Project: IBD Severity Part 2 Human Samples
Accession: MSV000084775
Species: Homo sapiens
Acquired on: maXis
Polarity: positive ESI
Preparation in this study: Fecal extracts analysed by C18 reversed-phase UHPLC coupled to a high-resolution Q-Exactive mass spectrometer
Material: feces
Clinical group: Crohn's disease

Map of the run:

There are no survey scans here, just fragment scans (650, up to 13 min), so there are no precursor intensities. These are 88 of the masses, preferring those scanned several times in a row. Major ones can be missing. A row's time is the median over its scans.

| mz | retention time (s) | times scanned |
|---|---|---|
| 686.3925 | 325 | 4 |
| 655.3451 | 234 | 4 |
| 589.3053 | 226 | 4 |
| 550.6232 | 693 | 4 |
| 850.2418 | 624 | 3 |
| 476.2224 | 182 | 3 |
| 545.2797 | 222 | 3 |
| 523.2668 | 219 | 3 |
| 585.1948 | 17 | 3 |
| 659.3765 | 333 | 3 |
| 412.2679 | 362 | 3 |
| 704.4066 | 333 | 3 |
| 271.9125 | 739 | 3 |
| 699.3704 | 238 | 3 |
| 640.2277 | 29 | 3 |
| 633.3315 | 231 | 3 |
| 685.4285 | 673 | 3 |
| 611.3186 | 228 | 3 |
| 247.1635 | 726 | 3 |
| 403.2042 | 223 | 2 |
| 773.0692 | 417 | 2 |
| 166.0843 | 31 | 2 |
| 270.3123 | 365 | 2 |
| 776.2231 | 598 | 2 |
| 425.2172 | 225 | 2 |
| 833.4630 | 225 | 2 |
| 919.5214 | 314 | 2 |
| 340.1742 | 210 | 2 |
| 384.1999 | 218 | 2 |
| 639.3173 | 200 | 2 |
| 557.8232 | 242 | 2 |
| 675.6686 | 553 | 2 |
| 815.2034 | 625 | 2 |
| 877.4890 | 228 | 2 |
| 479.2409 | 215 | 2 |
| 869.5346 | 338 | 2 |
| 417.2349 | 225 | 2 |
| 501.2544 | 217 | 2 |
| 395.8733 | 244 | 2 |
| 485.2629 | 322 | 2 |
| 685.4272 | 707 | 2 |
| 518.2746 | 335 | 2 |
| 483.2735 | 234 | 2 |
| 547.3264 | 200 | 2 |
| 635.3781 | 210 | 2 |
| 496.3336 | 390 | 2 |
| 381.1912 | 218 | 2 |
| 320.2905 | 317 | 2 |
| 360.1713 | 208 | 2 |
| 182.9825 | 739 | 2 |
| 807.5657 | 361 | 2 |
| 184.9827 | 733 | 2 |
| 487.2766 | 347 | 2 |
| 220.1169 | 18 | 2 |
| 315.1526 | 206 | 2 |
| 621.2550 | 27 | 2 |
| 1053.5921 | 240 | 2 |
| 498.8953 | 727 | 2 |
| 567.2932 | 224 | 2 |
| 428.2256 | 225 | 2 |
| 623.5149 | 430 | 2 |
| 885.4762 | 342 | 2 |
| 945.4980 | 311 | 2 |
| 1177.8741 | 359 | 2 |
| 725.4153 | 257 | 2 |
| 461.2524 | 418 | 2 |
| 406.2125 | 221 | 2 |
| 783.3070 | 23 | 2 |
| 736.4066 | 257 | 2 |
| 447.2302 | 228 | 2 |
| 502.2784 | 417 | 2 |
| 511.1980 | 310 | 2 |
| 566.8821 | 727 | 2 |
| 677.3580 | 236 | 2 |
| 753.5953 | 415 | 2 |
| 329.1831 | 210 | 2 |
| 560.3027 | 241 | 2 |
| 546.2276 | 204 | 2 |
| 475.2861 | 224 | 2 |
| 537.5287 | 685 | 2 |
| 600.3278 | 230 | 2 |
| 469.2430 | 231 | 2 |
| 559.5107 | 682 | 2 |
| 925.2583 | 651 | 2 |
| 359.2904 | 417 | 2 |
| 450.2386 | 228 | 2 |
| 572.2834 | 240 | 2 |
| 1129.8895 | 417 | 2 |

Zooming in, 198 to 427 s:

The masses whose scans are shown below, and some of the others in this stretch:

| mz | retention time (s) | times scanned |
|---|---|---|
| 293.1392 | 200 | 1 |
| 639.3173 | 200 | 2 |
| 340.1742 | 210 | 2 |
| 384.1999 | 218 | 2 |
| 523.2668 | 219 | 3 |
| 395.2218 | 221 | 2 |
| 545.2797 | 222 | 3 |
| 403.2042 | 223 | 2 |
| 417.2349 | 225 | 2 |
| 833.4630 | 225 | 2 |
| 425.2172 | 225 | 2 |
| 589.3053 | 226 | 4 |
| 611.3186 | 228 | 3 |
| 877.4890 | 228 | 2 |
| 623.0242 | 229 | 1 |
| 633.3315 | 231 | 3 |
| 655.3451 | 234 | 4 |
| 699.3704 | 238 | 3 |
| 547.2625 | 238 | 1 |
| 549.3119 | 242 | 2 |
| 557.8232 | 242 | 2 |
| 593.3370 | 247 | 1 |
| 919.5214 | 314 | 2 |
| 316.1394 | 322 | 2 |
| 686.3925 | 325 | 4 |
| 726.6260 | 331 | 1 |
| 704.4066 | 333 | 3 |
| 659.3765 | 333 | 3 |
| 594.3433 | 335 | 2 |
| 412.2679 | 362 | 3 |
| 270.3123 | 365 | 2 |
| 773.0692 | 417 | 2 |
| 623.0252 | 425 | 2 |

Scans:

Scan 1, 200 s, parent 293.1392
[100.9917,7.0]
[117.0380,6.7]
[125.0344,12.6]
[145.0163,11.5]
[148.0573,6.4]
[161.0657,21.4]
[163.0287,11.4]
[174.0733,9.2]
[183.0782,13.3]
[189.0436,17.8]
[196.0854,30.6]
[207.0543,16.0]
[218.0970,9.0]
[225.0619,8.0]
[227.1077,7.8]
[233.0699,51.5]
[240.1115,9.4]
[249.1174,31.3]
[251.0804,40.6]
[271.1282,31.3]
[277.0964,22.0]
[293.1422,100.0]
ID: Probably not a sample metabolite as such: calcium adduct ion, CaC15H25O3+.

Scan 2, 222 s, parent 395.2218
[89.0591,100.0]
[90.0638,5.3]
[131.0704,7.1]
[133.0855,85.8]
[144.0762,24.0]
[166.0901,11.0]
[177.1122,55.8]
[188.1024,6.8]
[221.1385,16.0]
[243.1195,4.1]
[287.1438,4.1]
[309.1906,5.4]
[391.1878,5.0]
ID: Probably not a sample metabolite as such: magnesium adduct ion, MgC18H33N3O5+.

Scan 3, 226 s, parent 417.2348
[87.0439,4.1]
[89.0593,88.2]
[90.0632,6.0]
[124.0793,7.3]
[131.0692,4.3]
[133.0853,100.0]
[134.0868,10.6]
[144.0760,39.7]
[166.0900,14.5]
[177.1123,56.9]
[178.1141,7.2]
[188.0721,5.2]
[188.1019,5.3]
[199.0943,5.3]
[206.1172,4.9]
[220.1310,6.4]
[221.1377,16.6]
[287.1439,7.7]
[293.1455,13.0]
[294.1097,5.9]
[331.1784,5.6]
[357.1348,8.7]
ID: Probably not a sample metabolite as such: magnesium adduct ion, MgC13H37N4O9+.

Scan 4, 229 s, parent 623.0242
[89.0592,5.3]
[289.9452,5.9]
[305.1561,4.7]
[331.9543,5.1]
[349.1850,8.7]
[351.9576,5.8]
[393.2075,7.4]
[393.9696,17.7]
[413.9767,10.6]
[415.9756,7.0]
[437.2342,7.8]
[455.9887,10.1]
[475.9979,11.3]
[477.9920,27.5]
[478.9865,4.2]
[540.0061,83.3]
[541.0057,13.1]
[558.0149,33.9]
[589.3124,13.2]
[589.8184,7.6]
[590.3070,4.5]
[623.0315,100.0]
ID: Likely inorganic or metal-containing ion.

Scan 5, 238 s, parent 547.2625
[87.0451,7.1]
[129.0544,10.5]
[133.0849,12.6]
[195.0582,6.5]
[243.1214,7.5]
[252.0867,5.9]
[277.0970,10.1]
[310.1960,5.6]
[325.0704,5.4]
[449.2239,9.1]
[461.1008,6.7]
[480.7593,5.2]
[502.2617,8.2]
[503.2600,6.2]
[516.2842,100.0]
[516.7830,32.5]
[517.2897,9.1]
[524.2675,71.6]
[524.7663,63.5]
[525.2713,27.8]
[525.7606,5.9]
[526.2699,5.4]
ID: Tentative composition C35H35N2O4+. The call may need more than this one scan. Some main peaks are unassigned, so the spectrum may be mixed.

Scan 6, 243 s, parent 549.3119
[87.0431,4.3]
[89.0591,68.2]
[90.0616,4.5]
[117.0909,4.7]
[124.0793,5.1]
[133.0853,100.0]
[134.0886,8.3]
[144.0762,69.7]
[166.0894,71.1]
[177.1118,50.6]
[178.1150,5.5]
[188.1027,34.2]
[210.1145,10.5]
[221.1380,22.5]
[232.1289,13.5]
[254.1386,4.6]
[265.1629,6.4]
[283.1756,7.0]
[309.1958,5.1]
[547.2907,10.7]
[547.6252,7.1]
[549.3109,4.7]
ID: C23H49O14+; most likely C23H48O14 as [M+H]+. No structure assigned.
Ranked candidates for C23H48O14 [M+H]+:
- OCCOCCOCCOCCOCCOC(CO)(CO)OCCOCCOCCOCCOCCO 0.18
- other 0.82
Fragment ions:
- 549.3109 C23H49O14+ (precursor)
- 283.1756 C12H27O7+
- 265.1629 C12H25O6+
- 221.1380 C10H21O5+
- 117.0909 C6H13O2+
- 89.0591 C4H9O2+
- 87.0431 C4H7O2+

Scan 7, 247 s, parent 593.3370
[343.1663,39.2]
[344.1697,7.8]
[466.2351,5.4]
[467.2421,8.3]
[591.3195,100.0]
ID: Tentative composition C33H45N4O6+. A better scan would help confirm this.

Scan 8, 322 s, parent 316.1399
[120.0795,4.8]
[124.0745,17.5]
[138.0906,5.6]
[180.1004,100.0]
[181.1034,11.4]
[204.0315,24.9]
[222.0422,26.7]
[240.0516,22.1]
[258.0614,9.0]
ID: Probably not a sample metabolite as such: calcium adduct ion, CaC13H26NO5+.

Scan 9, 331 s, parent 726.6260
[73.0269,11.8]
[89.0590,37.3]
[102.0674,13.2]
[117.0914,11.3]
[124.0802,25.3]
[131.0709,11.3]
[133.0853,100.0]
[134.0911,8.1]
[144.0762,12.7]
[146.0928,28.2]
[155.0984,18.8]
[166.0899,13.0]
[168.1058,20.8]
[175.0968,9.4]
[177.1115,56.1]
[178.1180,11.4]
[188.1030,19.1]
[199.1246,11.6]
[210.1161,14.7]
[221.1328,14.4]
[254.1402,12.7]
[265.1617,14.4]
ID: Tentative composition C43H84NO7+.
Fragment ions:
- 265.1617 C12H25O6+
- 254.1402 C13H20NO4+
- 221.1328 C17H17+
- 175.0968 C8H15O4+
- 131.0709 C6H11O3+
- 117.0914 C6H13O2+
- 73.0269 C3H5O2+

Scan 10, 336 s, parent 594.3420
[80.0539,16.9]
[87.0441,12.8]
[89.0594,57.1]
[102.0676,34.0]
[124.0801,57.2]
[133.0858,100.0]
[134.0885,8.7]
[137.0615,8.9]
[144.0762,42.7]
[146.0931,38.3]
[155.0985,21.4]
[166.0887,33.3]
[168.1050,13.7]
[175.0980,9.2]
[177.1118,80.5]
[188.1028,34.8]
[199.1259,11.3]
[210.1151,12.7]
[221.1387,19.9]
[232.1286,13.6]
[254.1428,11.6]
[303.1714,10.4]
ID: Tentative composition C24H52NO15+. The call may need more than this one scan.
Ranked candidates for C24H48O15 [M+NH4]+:
- OCCOCCOCCOCCOCCOCCOCCOCCOCCOC1OC(CO)C(O)C(O)C1O (in silico) 0.11
- other 0.89
Fragment ions:
- 303.1714 C22H23O+
- 221.1387 C10H21O5+
- 89.0594 C4H9O2+
- 87.0441 C4H7O2+

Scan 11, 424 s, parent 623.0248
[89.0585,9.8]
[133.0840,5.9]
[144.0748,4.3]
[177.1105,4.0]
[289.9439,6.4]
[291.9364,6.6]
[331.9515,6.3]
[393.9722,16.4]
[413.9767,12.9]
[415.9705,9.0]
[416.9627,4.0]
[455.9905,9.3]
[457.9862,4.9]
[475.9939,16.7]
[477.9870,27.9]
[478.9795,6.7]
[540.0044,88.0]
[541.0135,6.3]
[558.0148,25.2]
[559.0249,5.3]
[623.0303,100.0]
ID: Likely inorganic or metal-containing ion.

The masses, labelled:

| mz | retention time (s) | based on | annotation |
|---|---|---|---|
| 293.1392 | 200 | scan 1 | probably a calcium adduct ion |
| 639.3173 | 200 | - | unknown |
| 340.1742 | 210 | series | likely an ethoxylated polymer, in a series with steps of C2H4O |
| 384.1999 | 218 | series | likely an ethoxylated polymer, in a series with steps of C2H4O |
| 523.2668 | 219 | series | likely an ethoxylated polymer, in a series with steps of C2H4O |
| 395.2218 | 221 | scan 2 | probably a magnesium adduct ion, in a PEG-type series, so probably a contaminant |
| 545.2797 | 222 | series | likely an ethoxylated polymer, in a series with steps of C2H4O |
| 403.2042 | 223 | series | likely an ethoxylated polymer, in a series with steps of C2H4O |
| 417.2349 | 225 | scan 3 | probably a magnesium adduct ion, in a PEG-type series, so probably a contaminant |
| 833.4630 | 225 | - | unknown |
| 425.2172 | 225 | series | likely an ethoxylated polymer, in a series with steps of C2H4O |
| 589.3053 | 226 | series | likely an ethoxylated polymer, in a series with steps of C2H4O |
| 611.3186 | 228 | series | likely an ethoxylated polymer, in a series with steps of C2H4O |
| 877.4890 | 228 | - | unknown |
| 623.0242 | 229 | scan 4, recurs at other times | probably an inorganic or metal-containing ion (perhaps background, or a peak's tail) |
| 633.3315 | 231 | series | likely an ethoxylated polymer, in a series with steps of C2H4O |
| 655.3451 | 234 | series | likely an ethoxylated polymer, in a series with steps of C2H4O |
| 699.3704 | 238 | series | likely an ethoxylated polymer, in a series with steps of C2H4O |
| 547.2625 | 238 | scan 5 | tentatively C35H35N2O4+ (the spectrum may be mixed) |
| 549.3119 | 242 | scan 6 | probably C23H48O14 [M+H]+, in a PEG-type series, so probably a contaminant |
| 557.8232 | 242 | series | likely an ethoxylated polymer, in a series with steps of C2H4O |
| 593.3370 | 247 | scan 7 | tentatively C33H45N4O6+ |
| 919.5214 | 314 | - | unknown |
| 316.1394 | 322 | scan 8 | probably a calcium adduct ion |
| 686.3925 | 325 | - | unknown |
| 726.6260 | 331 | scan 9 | tentatively C43H84NO7+ |
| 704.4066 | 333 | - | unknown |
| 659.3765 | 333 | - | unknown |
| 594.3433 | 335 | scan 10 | tentatively C24H52NO15+ |
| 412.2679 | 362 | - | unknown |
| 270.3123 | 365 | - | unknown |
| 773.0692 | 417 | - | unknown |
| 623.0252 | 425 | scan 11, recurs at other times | probably an inorganic or metal-containing ion (perhaps background, or a peak's tail) |